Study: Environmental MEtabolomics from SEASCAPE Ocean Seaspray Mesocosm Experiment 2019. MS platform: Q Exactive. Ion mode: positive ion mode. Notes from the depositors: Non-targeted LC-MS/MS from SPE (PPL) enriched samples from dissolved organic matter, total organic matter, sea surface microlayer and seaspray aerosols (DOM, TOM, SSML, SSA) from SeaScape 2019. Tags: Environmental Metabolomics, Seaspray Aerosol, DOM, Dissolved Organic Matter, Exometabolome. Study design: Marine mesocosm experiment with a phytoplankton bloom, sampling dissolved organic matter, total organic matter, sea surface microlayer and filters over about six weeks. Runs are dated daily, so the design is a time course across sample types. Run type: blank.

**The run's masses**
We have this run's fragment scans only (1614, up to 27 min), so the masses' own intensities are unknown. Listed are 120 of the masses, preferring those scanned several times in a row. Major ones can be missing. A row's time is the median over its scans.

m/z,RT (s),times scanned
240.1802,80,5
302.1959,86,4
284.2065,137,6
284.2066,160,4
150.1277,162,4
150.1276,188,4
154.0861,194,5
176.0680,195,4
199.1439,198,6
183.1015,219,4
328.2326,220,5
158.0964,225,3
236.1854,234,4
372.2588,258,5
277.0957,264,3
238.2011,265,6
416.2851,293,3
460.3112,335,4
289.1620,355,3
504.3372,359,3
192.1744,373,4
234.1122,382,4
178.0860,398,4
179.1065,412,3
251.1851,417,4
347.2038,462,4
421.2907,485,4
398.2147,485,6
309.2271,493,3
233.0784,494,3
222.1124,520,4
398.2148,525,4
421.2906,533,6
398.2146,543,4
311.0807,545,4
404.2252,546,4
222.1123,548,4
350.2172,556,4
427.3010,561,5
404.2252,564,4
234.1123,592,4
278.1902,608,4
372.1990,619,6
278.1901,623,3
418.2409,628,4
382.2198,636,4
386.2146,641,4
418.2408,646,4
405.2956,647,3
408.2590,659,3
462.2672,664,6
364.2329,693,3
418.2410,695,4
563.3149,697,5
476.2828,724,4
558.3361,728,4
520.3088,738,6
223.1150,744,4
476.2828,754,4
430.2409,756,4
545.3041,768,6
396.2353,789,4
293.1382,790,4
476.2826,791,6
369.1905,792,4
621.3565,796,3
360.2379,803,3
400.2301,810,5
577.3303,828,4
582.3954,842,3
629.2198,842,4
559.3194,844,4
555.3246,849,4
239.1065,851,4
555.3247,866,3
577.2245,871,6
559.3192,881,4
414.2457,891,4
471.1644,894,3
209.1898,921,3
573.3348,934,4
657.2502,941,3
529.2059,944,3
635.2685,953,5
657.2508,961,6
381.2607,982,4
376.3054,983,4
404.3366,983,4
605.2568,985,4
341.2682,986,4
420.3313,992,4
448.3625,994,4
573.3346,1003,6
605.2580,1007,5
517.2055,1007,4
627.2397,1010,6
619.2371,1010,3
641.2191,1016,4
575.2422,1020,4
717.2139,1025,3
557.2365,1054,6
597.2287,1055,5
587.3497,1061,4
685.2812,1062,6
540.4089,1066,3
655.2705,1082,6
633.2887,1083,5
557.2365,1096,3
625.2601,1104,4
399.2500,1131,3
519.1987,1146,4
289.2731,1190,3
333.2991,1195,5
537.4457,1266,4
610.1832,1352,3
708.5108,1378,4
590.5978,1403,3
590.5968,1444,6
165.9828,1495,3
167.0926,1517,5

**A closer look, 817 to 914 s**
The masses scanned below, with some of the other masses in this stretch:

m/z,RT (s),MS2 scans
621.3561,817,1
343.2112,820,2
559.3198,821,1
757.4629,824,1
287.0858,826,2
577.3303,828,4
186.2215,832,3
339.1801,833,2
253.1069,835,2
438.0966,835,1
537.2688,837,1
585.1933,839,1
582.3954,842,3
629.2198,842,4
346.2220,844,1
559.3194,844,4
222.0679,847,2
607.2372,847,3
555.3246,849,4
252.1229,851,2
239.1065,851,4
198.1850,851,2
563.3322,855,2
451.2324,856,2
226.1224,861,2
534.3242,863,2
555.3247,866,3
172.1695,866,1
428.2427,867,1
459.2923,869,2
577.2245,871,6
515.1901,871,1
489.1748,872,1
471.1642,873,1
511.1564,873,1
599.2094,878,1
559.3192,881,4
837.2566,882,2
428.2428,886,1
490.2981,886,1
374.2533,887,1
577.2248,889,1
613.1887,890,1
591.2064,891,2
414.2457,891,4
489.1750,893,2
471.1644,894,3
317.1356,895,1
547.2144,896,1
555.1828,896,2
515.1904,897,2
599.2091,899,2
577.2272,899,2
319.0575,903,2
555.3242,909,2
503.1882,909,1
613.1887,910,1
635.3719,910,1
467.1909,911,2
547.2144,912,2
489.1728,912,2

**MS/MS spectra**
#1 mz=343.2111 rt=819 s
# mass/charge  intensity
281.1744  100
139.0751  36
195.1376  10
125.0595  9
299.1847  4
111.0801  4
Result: Best ion formula, uncertain: C18H31O6+.
Fragment ions:
  111.0801 C7H11O+
  125.0595 C7H9O2+
  139.0751 C8H11O2+
  195.1376 C12H19O2+
  281.1744 C16H25O4+ (loss of C2H6O2)
  299.1847 C16H27O5+ (loss of C2H4O)

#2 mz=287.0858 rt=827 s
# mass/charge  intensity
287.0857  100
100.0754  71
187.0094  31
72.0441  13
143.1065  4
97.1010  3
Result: By mass alone: 100.0754 C5H10NO+, 72.0441 C3H6NO+.

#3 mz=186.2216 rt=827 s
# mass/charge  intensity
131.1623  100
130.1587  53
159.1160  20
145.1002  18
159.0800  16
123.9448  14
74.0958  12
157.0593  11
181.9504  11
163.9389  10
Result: Ion formula C12H28N+; adduct and structure open. Some main peaks are unassigned, so the spectrum may be mixed.

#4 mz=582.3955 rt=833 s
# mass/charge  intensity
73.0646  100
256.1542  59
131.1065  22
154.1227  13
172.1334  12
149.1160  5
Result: By mass alone: 172.1334 C9H18NO2+, 154.1227 C9H16NO+, 131.1065 C7H15O2+, 73.0646 C4H9O+.

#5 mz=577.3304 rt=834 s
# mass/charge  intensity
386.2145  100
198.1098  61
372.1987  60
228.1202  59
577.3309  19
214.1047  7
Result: Unassigned.

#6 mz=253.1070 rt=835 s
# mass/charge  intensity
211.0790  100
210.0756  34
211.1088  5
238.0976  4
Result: Ion formula C13H17O5+; adduct and structure open. This scan alone may not settle the call. Some main peaks are unassigned, so the spectrum may be mixed.

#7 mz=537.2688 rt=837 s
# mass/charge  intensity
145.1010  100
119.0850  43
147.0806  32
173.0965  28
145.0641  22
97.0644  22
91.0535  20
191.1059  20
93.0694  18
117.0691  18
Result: Ion formula C28H41O10+; adduct and structure open.
Fragment ions:
  91.0535 C7H7+
  93.0694 C7H9+
  97.0644 C6H9O+
  117.0691 C9H9+
  119.0850 C9H11+
  145.0641 C10H9O+
  145.1010 C11H13+
  147.0806 C10H11O+
  173.0965 C12H13O+
  191.1059 C12H15O2+

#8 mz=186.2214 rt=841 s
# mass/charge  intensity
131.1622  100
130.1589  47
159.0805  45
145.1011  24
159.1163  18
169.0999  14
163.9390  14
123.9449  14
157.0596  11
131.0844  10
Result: Ion formula C12H28N+; adduct and structure open. Some main peaks are unassigned, so the spectrum may be mixed.

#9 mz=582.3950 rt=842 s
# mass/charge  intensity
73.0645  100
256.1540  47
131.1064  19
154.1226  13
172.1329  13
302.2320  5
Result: By mass alone: 172.1329 C9H18NO2+, 154.1226 C9H16NO+, 131.1064 C7H15O2+, 73.0645 C4H9O+.

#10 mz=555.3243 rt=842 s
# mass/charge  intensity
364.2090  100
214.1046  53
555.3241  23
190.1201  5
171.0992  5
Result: C26H48N2NaO9+; most likely C26H48N2O9 as [M+Na]+. No structure assigned.
Fragment ions:
  171.0992 C7H16NaO3+
  190.1201 C10H17NNaO+
  214.1046 C8H17NNaO4+
  364.2090 C18H31NNaO5+
  555.3241 precursor

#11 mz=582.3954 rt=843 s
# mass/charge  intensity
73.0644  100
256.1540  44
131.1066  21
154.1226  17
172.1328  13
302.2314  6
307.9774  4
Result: By mass alone: 172.1328 C9H18NO2+, 154.1226 C9H16NO+, 131.1066 C7H15O2+, 73.0644 C4H9O+.

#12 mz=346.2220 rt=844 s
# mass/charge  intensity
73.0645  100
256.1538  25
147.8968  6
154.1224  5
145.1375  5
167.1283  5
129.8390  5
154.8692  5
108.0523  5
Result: C17H32NO6+; most likely C17H31NO6 as [M+H]+. No structure assigned. Class: Carboxylic acids and derivatives.
Fragment ions:
  73.0645 C4H9O+
  154.1224 C9H16NO+
  256.1538 C13H22NO4+ (loss of C4H10O2)

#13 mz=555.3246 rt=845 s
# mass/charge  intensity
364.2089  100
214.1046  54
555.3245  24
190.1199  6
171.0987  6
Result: C26H48N2NaO9+; most likely C26H48N2O9 as [M+Na]+. No structure assigned.
Fragment ions:
  171.0987 C7H16NaO3+
  190.1199 C10H17NNaO+
  214.1046 C8H17NNaO4+
  364.2089 C18H31NNaO5+
  555.3245 precursor

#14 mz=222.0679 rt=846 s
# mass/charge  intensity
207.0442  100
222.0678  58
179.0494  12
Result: C12H13ClNO+; most likely C12H12ClNO as [M+H]+. No structure assigned.
Fragment ions:
  179.0494 C10H10ClN+•
  207.0442 C11H10ClNO+•
  222.0678 precursor

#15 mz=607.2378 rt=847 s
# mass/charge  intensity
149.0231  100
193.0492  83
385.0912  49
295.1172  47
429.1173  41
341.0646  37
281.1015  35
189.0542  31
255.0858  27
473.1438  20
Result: Best ion formula, uncertain: C28H40NaO13+. This scan alone may not settle the call.
Fragment ions:
  149.0231 C8H5O3+
  189.0542 C11H9O3+
  193.0492 C10H9O4+
  255.0858 C12H15O6+
  281.1015 C14H17O6+
  295.1172 C15H19O6+

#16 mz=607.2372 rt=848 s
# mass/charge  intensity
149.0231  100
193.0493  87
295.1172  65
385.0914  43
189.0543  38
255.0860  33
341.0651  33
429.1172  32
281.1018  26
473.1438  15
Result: Best ion formula, uncertain: C28H40NaO13+. This scan alone may not settle the call.
Fragment ions:
  149.0231 C8H5O3+
  189.0543 C11H9O3+
  193.0493 C10H9O4+
  255.0860 C12H15O6+
  281.1018 C14H17O6+
  295.1172 C15H19O6+

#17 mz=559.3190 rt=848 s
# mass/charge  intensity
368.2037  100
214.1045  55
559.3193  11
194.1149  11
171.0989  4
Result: Tentative formulas, best first: C25H48N2NaO10+, score 0.09.

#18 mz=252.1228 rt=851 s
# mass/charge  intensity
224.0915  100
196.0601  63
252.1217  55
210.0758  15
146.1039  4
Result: [M+H]+ of C13H17NO4, probably CCOC(=O)c1cc(C(=O)OCC)c(C)nc1C.
Chance of each structure for C13H17NO4 [M+H]+:
  CCOC(=O)c1cc(C(=O)OCC)c(C)nc1C (0.72)
  diethyl 2-ethylpyridine-3,5-dicarboxylate, CCOC(=O)c1cnc(CC)c(C(=O)OCC)c1 (0.08)
  not listed (0.20)
Fragment ions:
  196.0601 C9H10NO4+ (loss of C4H8)
  210.0758 C10H12NO4+ (loss of C3H6)
  224.0915 C11H14NO4+ (loss of C2H4)
  252.1217 precursor

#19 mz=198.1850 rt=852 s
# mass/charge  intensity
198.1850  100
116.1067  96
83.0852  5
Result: C12H24NO+; most likely C12H23NO as [M+H]+. No structure assigned.
Chance of each structure for C12H23NO [M+H]+:
  N-cyclohexylhexanamide, CCCCCC(=O)NC1CCCCC1 (0.25)
  not listed (0.75)
Fragment ions:
  83.0852 C6H11+
  116.1067 C6H14NO+ (loss of C6H10)
  198.1850 precursor

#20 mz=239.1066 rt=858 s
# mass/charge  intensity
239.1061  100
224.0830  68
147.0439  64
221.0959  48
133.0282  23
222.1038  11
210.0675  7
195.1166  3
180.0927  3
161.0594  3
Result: Ion formula C16H15O2+; adduct and structure open.
Fragment ions:
  133.0282 C8H5O2+
  147.0439 C9H7O2+ (loss of C7H8)
  161.0594 C10H9O2+ (loss of C6H6)
  195.1166 C15H15+ (loss of CO2)
  210.0675 C14H10O2+•
  221.0959 C16H13O+ (loss of H2O)
  222.1038 C16H14O+•
  224.0830 C15H12O2+•
  239.1061 precursor

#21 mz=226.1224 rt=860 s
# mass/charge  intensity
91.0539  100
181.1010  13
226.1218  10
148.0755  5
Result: Ion formula C15H16NO+; adduct and structure open.
Fragment ions:
  91.0539 C7H7+
  148.0755 C9H10NO+ (loss of C6H6)
  181.1010 C14H13+ (loss of CH3NO)
  226.1218 precursor

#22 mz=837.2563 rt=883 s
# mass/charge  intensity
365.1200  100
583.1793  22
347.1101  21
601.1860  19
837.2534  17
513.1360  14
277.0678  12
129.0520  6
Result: C40H46NaO18+; most likely C40H46O18 as [M+Na]+. No structure assigned.
Chance of each structure for C40H46O18 [M+Na]+:
  O=C(OCCOCCO)c1ccccc1C(=O)OCCOCCOC(=O)c1ccccc1C(=O)OCCOCCOC(=O)c1ccccc1C(=O)OCCOCCO (in silico) (0.14)
  COCC(O)COC(=O)c1ccccc1C(=O)OCCOCCOC(=O)c1ccccc1C(=O)OCCOCCOC(=O)c1ccccc1C(=O)OCC(O)COC (in silico) (0.04)
  not listed (0.82)
Fragment ions:
  129.0520 C4H10NaO3+
  277.0678 C12H14NaO6+
  347.1101 C16H20NaO7+
  365.1200 C16H22NaO8+
  837.2534 precursor

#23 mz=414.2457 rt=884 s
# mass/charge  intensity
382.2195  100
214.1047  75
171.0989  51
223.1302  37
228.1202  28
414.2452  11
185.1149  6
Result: Precursor loses CH4O to 382.2195. Tentative formulas, best first: C19H37NNaO7+, score 0.51. Top candidate: [M+Na]+ of C19H37NO7. Assuming C19H37NNaO7+: fragment formulas: 382.2195 C18H33NNaO6+, 228.1202 C9H19NNaO4+, 223.1302 C11H20NaO3+, 214.1047 C8H17NNaO4+, 185.1149 C8H18NaO3+, 171.0989 C7H16NaO3+.

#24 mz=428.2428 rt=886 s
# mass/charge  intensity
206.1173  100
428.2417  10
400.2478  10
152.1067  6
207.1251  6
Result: Best ion formula, uncertain: C25H34NO5+.
Fragment ions:
  152.1067 C9H14NO+
  206.1173 C12H16NO2+
  400.2478 C24H34NO4+ (loss of CO)
  428.2417 precursor

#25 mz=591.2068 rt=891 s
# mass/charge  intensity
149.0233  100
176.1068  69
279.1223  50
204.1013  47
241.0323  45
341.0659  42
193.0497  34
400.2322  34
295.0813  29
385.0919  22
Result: C29H35O13+; most likely C29H34O13 as [M+H]+. No structure assigned. Another ion of the same compound would help confirm this.
Fragment ions:
  149.0233 C8H5O3+
  193.0497 C10H9O4+
  279.1223 C15H19O5+
  295.0813 C14H15O7+
  341.0659 C18H13O7+
  385.0919 C20H17O8+

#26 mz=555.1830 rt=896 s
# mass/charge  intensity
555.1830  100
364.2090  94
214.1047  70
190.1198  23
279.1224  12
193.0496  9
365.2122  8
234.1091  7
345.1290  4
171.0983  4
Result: Best ion formula, uncertain: C27H32NaO11+. This scan alone may not settle the call. Some main peaks are unassigned, so the spectrum may be mixed.

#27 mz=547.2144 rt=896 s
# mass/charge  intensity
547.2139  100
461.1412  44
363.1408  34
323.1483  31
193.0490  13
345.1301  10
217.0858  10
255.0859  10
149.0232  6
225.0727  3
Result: C26H36NaO11+; most likely C26H36O11 as [M+Na]+. No structure assigned.
Fragment ions:
  149.0232 C8H5O3+
  193.0490 C10H9O4+
  217.0858 C13H13O3+
  225.0727 C9H14NaO5+
  255.0859 C12H15O6+
  323.1483 C17H23O6+
  345.1301 C17H22NaO6+
  363.1408 C17H24NaO7+
  461.1412 C21H26NaO10+ (loss of C5H10O)
  547.2139 precursor

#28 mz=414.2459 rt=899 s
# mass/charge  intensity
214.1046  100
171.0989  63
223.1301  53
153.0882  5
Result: Tentative formulas, best first: C19H37NNaO7+, score 0.36.

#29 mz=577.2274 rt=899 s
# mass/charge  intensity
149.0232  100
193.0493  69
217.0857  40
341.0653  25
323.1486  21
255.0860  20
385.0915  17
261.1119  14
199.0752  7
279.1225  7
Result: C29H37O12+; most likely C29H36O12 as [M+H]+. No structure assigned.
Fragment ions:
  149.0232 C8H5O3+
  193.0493 C10H9O4+
  199.0752 C13H11O2+
  217.0857 C13H13O3+
  255.0860 C12H15O6+
  261.1119 C15H17O4+
  279.1225 C15H19O5+
  323.1486 C17H23O6+
  341.0653 C18H13O7+
  385.0915 C20H17O8+

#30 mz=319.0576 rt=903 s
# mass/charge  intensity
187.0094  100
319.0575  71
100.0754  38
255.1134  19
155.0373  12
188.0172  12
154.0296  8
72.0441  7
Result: C10H20N2NaO2S3+; most likely C10H20N2O2S3 as [M+Na]+. No structure assigned.
Chance of each structure for C10H20N2O2S3 [M+Na]+:
  CCN(CC)C(=O)SSSC(=O)N(CC)CC (in silico) (0.20)
  not listed (0.80)
Fragment ions:
  72.0441 C3H6NO+
  100.0754 C5H10NO+
  154.0296 C5H9NNaOS+
  188.0172 C5H11NNaOS2+
  255.1134 C10H20N2NaO2S+ (loss of S2)
  319.0575 precursor

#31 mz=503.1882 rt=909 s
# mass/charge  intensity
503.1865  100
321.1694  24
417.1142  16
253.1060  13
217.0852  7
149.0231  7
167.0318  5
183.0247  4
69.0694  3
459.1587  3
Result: Ion formula C24H32NaO10+; adduct and structure open.
Fragment ions:
  69.0694 C5H9+
  149.0231 C8H5O3+
  167.0318 C6H8NaO4+
  217.0852 C13H13O3+
  253.1060 C13H17O5+
  321.1694 C18H25O5+
  417.1142 C19H22NaO9+ (loss of C5H10O)
  503.1865 precursor

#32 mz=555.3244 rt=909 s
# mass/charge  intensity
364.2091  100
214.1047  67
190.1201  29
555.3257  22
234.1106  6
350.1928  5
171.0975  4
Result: C26H48N2NaO9+; most likely C26H48N2O9 as [M+Na]+. No structure assigned.
Fragment ions:
  190.1201 C10H17NNaO+
  214.1047 C8H17NNaO4+
  350.1928 C17H29NNaO5+
  364.2091 C18H31NNaO5+
  555.3257 precursor

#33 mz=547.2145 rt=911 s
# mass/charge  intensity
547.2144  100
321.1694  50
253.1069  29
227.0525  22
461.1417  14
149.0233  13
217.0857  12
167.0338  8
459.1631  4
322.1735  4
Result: C26H36NaO11+; most likely C26H36O11 as [M+Na]+. No structure assigned.
Fragment ions:
  149.0233 C8H5O3+
  167.0338 C8H7O4+
  217.0857 C13H13O3+
  227.0525 C8H12NaO6+
  253.1069 C13H17O5+
  321.1694 C18H25O5+
  547.2144 precursor

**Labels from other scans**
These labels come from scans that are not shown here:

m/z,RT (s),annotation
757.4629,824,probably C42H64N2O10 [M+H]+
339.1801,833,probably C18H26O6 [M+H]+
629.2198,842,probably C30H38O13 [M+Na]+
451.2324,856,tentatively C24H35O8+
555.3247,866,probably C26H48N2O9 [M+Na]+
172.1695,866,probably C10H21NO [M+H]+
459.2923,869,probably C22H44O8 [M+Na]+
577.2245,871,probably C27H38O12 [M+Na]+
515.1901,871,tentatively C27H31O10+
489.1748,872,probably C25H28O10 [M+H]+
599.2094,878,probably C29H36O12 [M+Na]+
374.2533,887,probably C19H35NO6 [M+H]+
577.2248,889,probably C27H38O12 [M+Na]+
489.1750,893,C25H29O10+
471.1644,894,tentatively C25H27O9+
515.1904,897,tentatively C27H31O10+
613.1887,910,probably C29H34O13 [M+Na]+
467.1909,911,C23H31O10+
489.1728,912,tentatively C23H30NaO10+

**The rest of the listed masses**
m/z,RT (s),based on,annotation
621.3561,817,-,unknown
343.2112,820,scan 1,tentatively C18H31O6+
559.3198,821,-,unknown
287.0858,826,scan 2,unknown
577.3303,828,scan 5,unknown
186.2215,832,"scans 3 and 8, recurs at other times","probably C12H28N+ (the spectrum may be mixed) (perhaps background, or a peak's tail)"
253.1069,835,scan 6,probably C13H17O5+ (the spectrum may be mixed)
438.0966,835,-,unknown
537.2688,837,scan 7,C28H41O10+
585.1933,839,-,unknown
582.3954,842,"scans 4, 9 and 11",unknown
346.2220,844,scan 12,probably C17H31NO6 [M+H]+
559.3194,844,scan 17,unknown
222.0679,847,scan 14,probably C12H12ClNO [M+H]+
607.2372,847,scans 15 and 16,tentatively C28H40NaO13+
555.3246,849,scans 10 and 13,probably C26H48N2O9 [M+Na]+
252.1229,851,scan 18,"likely CCOC(=O)c1cc(C(=O)OCC)c(C)nc1C, C13H17NO4 [M+H]+"
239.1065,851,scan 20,C16H15O2+
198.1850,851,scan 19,probably C12H23NO [M+H]+
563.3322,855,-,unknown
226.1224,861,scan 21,C15H16NO+
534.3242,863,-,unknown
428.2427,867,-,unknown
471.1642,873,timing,probably [M+H-H2O]+ of the molecule that gives 489.1748 (C25H28O10)
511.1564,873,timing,probably [M+Na]+ of the molecule that gives 489.1748 (C25H28O10)
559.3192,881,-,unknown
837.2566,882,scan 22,probably C40H46O18 [M+Na]+
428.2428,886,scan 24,tentatively C25H34NO5+
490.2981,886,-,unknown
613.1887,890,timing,probably [M+Na]+ of the molecule that gives 591.2064 (C29H34O13)
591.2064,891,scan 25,probably C29H34O13 [M+H]+
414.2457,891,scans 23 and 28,unknown
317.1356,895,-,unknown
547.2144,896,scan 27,probably C26H36O11 [M+Na]+
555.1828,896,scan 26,tentatively C27H32NaO11+ (the spectrum may be mixed)
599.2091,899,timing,probably [M+Na]+ of the molecule that gives 577.2272 (C29H36O12)
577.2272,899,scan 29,probably C29H36O12 [M+H]+
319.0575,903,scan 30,probably C10H20N2O2S3 [M+Na]+
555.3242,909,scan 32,probably C26H48N2O9 [M+Na]+
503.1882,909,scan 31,C24H32NaO10+
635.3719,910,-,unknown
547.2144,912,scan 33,probably C26H36O11 [M+Na]+

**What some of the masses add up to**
- At 872 s, 3 masses probably come from one molecule, C25H28O10: 489.1748 [M+H]+, 511.1564 [M+Na]+ and 471.1642 [M+H-H2O]+.
- At 891 s, 2 masses probably come from one molecule, C29H34O13: 591.2064 [M+H]+ and 613.1887 [M+Na]+.
- At 899 s, 2 masses probably come from one molecule, C29H36O12: 577.2272 [M+H]+ and 599.2091 [M+Na]+.